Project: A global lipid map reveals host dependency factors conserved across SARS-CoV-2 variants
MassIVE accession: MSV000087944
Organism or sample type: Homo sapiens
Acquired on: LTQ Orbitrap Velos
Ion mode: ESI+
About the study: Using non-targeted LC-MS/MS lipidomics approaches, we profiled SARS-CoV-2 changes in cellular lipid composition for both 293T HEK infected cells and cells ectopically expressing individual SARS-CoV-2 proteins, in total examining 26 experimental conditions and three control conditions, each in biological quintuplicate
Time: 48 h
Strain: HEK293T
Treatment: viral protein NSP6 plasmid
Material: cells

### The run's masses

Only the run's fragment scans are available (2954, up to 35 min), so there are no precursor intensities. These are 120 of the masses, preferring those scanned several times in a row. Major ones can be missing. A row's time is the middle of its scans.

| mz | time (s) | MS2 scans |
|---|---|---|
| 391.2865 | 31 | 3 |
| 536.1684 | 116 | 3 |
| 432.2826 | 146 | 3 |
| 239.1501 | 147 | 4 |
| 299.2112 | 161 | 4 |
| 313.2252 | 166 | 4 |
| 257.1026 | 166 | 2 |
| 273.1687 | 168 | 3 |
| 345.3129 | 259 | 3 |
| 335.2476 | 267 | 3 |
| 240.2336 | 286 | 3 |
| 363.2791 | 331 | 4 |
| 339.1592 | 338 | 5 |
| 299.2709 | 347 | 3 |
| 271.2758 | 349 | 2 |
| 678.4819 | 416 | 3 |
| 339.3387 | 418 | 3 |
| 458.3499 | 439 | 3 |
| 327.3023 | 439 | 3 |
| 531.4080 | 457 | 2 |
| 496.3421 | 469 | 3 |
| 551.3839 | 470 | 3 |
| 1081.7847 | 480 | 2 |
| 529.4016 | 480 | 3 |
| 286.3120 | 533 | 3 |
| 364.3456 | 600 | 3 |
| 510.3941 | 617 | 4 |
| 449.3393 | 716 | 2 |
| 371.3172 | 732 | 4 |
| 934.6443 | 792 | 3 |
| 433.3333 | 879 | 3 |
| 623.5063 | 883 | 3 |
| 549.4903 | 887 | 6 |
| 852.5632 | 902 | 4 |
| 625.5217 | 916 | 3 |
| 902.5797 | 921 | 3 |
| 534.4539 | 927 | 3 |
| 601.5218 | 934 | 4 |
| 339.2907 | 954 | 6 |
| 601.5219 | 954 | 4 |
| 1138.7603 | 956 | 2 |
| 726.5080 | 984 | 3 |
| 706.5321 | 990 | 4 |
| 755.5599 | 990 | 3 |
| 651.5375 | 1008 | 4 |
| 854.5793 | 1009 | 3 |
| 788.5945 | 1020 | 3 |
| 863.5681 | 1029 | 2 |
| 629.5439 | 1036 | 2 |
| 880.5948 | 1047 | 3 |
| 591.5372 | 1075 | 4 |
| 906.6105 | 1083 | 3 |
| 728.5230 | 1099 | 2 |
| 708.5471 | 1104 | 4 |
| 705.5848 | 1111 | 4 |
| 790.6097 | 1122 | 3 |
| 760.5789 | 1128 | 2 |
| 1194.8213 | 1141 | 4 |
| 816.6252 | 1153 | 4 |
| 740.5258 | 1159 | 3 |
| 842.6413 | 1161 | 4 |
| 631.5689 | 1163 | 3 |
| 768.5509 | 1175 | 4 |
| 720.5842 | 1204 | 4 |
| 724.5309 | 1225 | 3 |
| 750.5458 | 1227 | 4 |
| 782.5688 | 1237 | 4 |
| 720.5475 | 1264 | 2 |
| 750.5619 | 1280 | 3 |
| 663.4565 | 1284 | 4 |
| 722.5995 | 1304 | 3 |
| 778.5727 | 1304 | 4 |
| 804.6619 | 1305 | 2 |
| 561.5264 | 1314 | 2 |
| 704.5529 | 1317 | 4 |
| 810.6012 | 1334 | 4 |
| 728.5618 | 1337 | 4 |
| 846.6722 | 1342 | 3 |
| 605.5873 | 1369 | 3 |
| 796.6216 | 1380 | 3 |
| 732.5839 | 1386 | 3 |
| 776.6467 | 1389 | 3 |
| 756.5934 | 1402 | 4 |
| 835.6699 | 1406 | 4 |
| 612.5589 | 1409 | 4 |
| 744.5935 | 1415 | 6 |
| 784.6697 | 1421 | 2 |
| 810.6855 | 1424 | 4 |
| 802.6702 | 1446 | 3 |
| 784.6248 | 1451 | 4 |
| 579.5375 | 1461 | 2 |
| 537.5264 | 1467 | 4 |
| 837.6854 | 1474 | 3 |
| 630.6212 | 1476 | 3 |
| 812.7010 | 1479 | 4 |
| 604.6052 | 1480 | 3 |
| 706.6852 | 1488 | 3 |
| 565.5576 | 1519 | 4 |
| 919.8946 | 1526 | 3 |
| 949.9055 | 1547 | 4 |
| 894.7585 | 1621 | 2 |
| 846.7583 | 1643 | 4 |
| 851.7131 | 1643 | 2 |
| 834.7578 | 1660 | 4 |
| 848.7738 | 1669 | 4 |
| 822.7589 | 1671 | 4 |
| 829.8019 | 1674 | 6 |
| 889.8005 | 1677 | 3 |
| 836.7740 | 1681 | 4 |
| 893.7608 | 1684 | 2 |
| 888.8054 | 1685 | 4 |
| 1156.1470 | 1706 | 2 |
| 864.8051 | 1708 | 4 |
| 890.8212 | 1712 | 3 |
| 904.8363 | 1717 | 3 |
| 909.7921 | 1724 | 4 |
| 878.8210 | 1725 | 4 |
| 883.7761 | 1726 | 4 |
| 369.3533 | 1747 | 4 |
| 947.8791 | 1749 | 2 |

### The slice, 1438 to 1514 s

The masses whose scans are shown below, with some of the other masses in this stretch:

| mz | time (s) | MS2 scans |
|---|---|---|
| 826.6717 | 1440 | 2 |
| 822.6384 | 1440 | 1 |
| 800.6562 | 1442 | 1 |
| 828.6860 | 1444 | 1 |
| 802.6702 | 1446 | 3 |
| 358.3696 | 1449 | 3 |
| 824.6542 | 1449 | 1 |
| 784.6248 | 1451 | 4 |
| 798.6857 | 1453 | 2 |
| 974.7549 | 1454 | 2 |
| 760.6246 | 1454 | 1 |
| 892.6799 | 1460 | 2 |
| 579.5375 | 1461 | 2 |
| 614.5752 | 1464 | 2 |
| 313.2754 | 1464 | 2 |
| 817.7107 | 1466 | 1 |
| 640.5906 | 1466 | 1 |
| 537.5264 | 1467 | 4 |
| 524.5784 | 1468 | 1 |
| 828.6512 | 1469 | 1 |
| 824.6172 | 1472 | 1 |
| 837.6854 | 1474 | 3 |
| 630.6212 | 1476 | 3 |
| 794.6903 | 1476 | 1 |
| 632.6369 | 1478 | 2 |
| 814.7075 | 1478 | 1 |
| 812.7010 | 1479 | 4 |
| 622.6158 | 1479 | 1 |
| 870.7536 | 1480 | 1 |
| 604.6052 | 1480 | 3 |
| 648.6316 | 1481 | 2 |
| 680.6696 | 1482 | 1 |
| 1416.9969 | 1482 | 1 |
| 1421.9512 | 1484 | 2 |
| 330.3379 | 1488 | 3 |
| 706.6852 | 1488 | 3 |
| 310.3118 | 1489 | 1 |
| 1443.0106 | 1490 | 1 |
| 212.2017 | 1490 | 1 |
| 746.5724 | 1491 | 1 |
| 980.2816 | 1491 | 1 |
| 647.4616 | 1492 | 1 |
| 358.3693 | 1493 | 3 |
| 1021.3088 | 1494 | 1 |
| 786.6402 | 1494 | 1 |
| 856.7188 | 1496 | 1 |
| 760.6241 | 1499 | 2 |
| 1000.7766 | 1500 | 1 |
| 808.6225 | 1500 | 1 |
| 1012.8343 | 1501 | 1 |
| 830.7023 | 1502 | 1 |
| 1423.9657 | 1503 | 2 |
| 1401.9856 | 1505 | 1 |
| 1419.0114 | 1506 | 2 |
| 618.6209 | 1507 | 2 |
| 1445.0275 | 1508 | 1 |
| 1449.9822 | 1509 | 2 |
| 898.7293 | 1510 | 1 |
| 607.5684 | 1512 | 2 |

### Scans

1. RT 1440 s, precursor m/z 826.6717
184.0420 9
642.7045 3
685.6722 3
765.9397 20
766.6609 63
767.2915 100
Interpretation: Best ion formula, uncertain: C48H93NO7P+. Some main peaks are unassigned, so the spectrum may be mixed.

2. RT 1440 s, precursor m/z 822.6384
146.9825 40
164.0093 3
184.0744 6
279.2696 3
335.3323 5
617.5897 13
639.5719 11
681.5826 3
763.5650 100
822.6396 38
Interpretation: Ion C46H90NNaO7P+, likely [M+Na]+ of C46H90NO7P; structure open.
Annotated peaks:
m/z 146.9825 C2H5NaO4P+
m/z 335.3323 C23H43O+
m/z 617.5897 C41H77O3+
m/z 639.5719 C41H76NaO3+
m/z 763.5650 C43H81NaO7P+ (loss of C3H9N)
m/z 822.6396 C46H90NNaO7P+ (precursor)

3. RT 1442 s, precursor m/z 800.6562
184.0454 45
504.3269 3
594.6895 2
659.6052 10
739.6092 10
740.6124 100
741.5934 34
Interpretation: Elutes with scan 2, and together they fit one molecule, C46H90NO7P, as [M+Na]+ there and [M+H]+ here. So this ion is probably C46H91NO7P+.

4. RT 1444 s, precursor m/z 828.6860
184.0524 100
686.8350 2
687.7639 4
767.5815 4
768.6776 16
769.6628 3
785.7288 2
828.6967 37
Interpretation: Ion C48H95NO7P+, likely [M+H]+ of C48H94NO7P; structure open. A better scan would help confirm this.

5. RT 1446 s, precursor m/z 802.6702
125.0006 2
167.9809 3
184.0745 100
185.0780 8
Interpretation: Lipid: PC O-38:1 (C46H92NO7P, [M+H]+). Sum composition; the individual chains are not resolved.
Annotated peaks:
m/z 184.0745 C5H15NO4P+

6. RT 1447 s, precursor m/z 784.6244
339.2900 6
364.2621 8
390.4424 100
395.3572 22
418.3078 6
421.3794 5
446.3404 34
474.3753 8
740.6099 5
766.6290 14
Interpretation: Ion formula C45H87NO7P+; adduct and structure open. A better scan would help confirm this. Some main peaks are unassigned, so the spectrum may be mixed.

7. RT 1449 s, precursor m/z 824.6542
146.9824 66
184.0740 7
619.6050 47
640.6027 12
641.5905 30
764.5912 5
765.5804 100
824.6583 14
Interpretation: Comes out with scan 5, and together they fit one molecule, C46H92NO7P, as [M+H]+ there and [M+Na]+ here. That would make the ion C46H92NNaO7P+.
Annotated peaks:
m/z 146.9824 C2H5NaO4P+
m/z 619.6050 C41H79O3+
m/z 640.6027 C41H79NNaO2+
m/z 641.5905 C43H77O3+
m/z 765.5804 C43H83NaO7P+ (loss of C3H9N)
m/z 824.6583 C46H92NNaO7P+ (precursor)

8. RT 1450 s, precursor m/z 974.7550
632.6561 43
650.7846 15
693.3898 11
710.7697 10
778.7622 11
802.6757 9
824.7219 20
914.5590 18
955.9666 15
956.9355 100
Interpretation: Best ion formula, uncertain: C54H104NO13+. A better scan would help confirm this.

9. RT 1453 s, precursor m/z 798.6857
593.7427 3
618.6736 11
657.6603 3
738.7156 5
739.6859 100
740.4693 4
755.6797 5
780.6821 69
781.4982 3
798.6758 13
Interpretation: Best ion formula, uncertain: C47H92NO8+.
Annotated peaks:
m/z 739.6859 C46H91O6+ (loss of CHNO2)
m/z 755.6797 C46H91O7+ (loss of HNCO)

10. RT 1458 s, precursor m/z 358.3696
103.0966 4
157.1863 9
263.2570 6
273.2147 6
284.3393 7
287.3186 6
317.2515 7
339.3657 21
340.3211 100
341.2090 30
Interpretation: Best ion formula, uncertain: C22H48NO2+.

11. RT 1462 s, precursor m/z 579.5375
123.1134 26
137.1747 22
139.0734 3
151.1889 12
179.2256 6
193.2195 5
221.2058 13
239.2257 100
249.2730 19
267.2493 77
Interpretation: Ion formula C37H71O4+; adduct and structure open. A better scan would help confirm this. Some main peaks are unassigned, so the spectrum may be mixed.

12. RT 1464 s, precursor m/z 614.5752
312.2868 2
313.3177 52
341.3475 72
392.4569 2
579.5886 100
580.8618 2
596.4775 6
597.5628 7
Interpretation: Best ion formula, uncertain: C37H76NO5+. A better scan would help confirm this. Some main peaks are unassigned, so the spectrum may be mixed.

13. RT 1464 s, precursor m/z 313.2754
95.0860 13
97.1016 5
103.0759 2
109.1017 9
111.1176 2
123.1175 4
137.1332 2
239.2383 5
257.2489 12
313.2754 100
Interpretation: A weak lead: MG 16:0, C19H38O4, [M+H-H2O]+.
Annotated peaks:
m/z 95.0860 C7H11+
m/z 97.1016 C7H13+
m/z 103.0759 C5H11O2+
m/z 109.1017 C8H13+
m/z 111.1176 C8H15+
m/z 123.1175 C9H15+
m/z 137.1332 C10H17+
m/z 239.2383 C16H31O+ (loss of C3H6O2)
m/z 257.2489 C16H33O2+ (loss of C3H4O)
m/z 313.2754 C19H37O3+ (precursor)

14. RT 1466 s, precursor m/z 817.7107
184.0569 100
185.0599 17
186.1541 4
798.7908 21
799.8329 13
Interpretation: Best ion formula, uncertain: C47H96N2O6P+. What was isolated is the M+2 isotope of that ion.

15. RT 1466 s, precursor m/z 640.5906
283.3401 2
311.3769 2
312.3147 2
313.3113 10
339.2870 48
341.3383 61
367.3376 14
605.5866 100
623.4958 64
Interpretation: Best ion formula, uncertain: C39H78NO5+. Some main peaks are unassigned, so the spectrum may be mixed.

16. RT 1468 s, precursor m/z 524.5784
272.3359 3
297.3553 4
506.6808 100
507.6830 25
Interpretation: Best ion formula, uncertain: C35H74NO+. A better scan would help confirm this.

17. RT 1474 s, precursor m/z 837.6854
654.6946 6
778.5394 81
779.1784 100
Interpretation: Ion formula C47H95N2NaO6P+; adduct and structure open. A better scan would help confirm this. Some main peaks are unassigned, so the spectrum may be mixed.

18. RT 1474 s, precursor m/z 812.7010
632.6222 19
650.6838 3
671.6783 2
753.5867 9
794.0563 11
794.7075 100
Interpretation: Ion formula C48H94NO8+; adduct and structure open. A better scan would help confirm this. Some main peaks are unassigned, so the spectrum may be mixed.

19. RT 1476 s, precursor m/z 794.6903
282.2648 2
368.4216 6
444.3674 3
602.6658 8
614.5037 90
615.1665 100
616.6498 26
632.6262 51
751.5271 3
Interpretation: Best ion formula, uncertain: C48H92NO7+. A better scan would help confirm this.

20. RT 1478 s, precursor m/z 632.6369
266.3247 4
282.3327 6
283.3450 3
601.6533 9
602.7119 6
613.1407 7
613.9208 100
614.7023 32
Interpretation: Likely inorganic or metal-containing ion.

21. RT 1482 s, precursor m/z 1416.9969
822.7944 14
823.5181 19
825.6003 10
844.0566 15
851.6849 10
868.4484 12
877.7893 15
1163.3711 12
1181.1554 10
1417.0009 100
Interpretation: Best ion formula, uncertain: C77H144NO17P2+. A better scan would help confirm this.

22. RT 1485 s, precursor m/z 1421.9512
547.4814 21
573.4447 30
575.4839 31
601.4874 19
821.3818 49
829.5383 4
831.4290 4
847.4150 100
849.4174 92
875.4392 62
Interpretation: Best ion formula, uncertain: C77H140NaO17P2+. This ion alone may not settle the call. Some main peaks are unassigned, so the spectrum may be mixed.

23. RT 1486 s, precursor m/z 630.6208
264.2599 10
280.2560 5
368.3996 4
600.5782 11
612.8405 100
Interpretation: Ion formula C42H80NO2+; adduct and structure open. A better scan would help confirm this. Some main peaks are unassigned, so the spectrum may be mixed.

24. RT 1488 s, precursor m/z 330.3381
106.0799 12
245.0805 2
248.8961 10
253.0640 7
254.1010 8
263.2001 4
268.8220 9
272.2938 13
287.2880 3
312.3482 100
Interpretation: Ion formula C20H44NO2+; adduct and structure open. A better scan would help confirm this. Some main peaks are unassigned, so the spectrum may be mixed.

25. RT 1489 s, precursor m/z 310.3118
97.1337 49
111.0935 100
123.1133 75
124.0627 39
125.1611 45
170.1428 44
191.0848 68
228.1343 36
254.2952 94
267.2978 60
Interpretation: Ion formula C20H40NO+; adduct and structure open. A better scan would help confirm this. Some main peaks are unassigned, so the spectrum may be mixed.

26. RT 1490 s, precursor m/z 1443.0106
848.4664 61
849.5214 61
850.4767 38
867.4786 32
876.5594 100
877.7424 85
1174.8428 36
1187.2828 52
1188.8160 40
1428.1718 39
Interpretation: Best ion formula, uncertain: C79H146NO17P2+. Some main peaks are unassigned, so the spectrum may be mixed.

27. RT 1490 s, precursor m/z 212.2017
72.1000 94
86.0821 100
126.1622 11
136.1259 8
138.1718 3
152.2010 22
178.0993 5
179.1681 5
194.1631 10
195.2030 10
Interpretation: Best ion formula, uncertain: C13H26NO+. A better scan would help confirm this. Some main peaks are unassigned, so the spectrum may be mixed.

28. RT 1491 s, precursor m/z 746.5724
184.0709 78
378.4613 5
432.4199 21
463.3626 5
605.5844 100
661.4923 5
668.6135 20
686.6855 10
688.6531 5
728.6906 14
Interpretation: Best ion formula, uncertain: C41H81NO8P+.

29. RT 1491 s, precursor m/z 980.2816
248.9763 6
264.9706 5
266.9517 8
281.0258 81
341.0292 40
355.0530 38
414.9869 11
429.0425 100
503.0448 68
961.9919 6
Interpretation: Likely siloxane background ion. A better scan would help confirm this.

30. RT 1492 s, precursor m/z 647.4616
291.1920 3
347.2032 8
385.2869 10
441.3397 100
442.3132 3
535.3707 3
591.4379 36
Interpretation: Ion formula C42H64O3P+; adduct and structure open. A better scan would help confirm this.

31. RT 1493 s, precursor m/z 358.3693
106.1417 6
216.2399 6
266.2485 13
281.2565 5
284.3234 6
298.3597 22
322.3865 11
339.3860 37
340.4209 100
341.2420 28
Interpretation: Best ion formula, uncertain: C22H48NO2+.

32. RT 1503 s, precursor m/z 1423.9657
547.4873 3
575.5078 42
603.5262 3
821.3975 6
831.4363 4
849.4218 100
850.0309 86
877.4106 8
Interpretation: Best ion formula, uncertain: C77H142NaO17P2+. A better scan would help confirm this. Some main peaks are unassigned, so the spectrum may be mixed.

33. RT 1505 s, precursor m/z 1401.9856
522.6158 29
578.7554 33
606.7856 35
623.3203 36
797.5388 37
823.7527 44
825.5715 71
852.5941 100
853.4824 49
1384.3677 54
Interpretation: Best ion formula, uncertain: C77H143O17P2+. This ion alone may not settle the call. Some main peaks are unassigned, so the spectrum may be mixed.

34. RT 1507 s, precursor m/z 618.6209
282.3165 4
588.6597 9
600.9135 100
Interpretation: Ion formula C41H80NO2+; adduct and structure open. A better scan would help confirm this. Some main peaks are unassigned, so the spectrum may be mixed.

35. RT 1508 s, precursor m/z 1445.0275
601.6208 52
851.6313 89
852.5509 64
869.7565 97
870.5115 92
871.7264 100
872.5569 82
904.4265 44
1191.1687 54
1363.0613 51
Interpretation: Best ion formula, uncertain: C79H148NO17P2+. Some main peaks are unassigned, so the spectrum may be mixed.

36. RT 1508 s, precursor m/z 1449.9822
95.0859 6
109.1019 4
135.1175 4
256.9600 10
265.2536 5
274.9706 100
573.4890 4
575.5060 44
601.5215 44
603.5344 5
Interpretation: Best ion formula, uncertain: C79H144NaO17P2+.
Annotated peaks:
m/z 95.0859 C7H11+
m/z 256.9600 C3H8NaO8P2+
m/z 265.2536 C18H33O+
m/z 274.9706 C3H10NaO9P2+

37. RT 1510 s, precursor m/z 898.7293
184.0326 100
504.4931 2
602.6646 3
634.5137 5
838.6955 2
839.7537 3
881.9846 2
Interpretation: Ion C52H101NO8P+, likely [M+H]+ of C52H100NO8P; structure open. Likely class: Glycerophospholipids. A better scan would help confirm this.

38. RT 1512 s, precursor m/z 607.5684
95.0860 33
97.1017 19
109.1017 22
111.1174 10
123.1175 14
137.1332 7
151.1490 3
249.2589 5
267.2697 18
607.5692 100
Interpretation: Ion formula C39H75O4+; adduct and structure open. Likely class: Glycerolipids.
Annotated peaks:
m/z 95.0860 C7H11+
m/z 97.1017 C7H13+
m/z 109.1017 C8H13+
m/z 111.1174 C8H15+
m/z 123.1175 C9H15+
m/z 137.1332 C10H17+
m/z 151.1490 C11H19+
m/z 249.2589 C18H33+
m/z 267.2697 C18H35O+
m/z 607.5692 C39H75O4+ (precursor)

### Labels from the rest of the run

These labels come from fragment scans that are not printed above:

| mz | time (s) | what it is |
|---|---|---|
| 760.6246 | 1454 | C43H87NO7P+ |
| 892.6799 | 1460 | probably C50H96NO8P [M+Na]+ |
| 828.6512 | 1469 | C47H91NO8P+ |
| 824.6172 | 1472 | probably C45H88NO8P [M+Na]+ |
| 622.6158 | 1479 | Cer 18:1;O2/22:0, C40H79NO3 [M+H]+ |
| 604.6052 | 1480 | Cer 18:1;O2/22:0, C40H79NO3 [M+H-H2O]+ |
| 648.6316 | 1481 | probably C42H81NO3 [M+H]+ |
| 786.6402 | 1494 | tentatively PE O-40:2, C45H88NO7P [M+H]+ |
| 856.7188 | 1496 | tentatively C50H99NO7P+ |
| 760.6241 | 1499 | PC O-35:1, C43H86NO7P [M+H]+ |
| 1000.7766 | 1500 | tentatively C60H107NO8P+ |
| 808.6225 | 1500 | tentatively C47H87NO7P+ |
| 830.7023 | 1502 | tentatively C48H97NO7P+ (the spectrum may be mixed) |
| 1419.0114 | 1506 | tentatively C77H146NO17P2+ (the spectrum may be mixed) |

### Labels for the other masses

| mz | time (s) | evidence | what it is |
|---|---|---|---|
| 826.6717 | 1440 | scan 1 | tentatively C48H93NO7P+ (the spectrum may be mixed) |
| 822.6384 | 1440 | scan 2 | probably C46H90NO7P [M+Na]+ |
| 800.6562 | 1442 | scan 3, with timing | probably [M+H]+ of the molecule that gives 822.6384 (C46H90NO7P) |
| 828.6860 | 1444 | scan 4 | probably C48H94NO7P [M+H]+ |
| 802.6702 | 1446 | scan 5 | PC O-38:1, C46H92NO7P [M+H]+ |
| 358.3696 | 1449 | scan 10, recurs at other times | tentatively C22H48NO2+ (perhaps background, or a peak's tail) |
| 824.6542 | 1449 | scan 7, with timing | probably [M+Na]+ of the molecule that gives 802.6702 (PC O-38:1) |
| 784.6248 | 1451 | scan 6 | probably C45H87NO7P+ (the spectrum may be mixed) |
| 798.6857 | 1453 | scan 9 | tentatively C47H92NO8+ |
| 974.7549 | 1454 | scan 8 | tentatively C54H104NO13+ |
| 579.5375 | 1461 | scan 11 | probably C37H71O4+ (the spectrum may be mixed) |
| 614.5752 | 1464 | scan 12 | tentatively C37H76NO5+ (the spectrum may be mixed) |
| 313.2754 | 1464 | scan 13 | tentatively MG 16:0, C19H38O4 [M+H-H2O]+ |
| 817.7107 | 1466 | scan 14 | perhaps an isotope peak of C47H96N2O6P+ |
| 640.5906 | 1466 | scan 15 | tentatively C39H78NO5+ (the spectrum may be mixed) |
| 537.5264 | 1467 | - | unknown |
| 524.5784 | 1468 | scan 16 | tentatively C35H74NO+ |
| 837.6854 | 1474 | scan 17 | probably C47H95N2NaO6P+ (the spectrum may be mixed) |
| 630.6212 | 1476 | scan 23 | probably C42H80NO2+ (the spectrum may be mixed) |
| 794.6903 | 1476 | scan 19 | tentatively C48H92NO7+ |
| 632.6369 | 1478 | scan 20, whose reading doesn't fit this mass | unknown |
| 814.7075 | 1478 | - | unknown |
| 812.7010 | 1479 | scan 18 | probably C48H94NO8+ (the spectrum may be mixed) |
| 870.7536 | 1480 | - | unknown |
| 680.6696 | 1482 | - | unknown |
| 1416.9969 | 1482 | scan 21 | tentatively C77H144NO17P2+ |
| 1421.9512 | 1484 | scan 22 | tentatively C77H140NaO17P2+ (the spectrum may be mixed) |
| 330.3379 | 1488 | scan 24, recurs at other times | probably C20H44NO2+ (the spectrum may be mixed) (perhaps background, or a peak's tail) |
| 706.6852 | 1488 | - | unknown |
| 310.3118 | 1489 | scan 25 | probably C20H40NO+ (the spectrum may be mixed) |
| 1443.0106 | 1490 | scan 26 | tentatively C79H146NO17P2+ (the spectrum may be mixed) |
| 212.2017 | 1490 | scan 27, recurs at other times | tentatively C13H26NO+ (the spectrum may be mixed) (perhaps background, or a peak's tail) |
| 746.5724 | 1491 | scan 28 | tentatively C41H81NO8P+ |
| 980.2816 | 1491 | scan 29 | probably a siloxane background ion |
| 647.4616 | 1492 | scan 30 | probably C42H64O3P+ |
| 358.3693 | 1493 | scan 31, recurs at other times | tentatively C22H48NO2+ (perhaps background, or a peak's tail) |
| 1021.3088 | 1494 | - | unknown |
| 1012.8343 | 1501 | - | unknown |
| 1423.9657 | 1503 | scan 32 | tentatively C77H142NaO17P2+ (the spectrum may be mixed) |
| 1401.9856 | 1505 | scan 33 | tentatively C77H143O17P2+ (the spectrum may be mixed) |
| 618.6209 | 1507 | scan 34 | probably C41H80NO2+ (the spectrum may be mixed) |
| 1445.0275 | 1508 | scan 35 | tentatively C79H148NO17P2+ (the spectrum may be mixed) |
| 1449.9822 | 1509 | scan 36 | tentatively C79H144NaO17P2+ |
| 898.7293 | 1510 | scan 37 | probably C52H100NO8P [M+H]+ |
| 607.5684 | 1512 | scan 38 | C39H75O4+ |

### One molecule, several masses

- At 1440 s, 2 masses probably come from one molecule, C46H90NO7P: 822.6384 [M+Na]+ and 800.6562 [M+H]+.
- At 1446 s, 2 masses probably come from one molecule, PC O-38:1 (C46H92NO7P): 802.6702 [M+H]+ and 824.6542 [M+Na]+.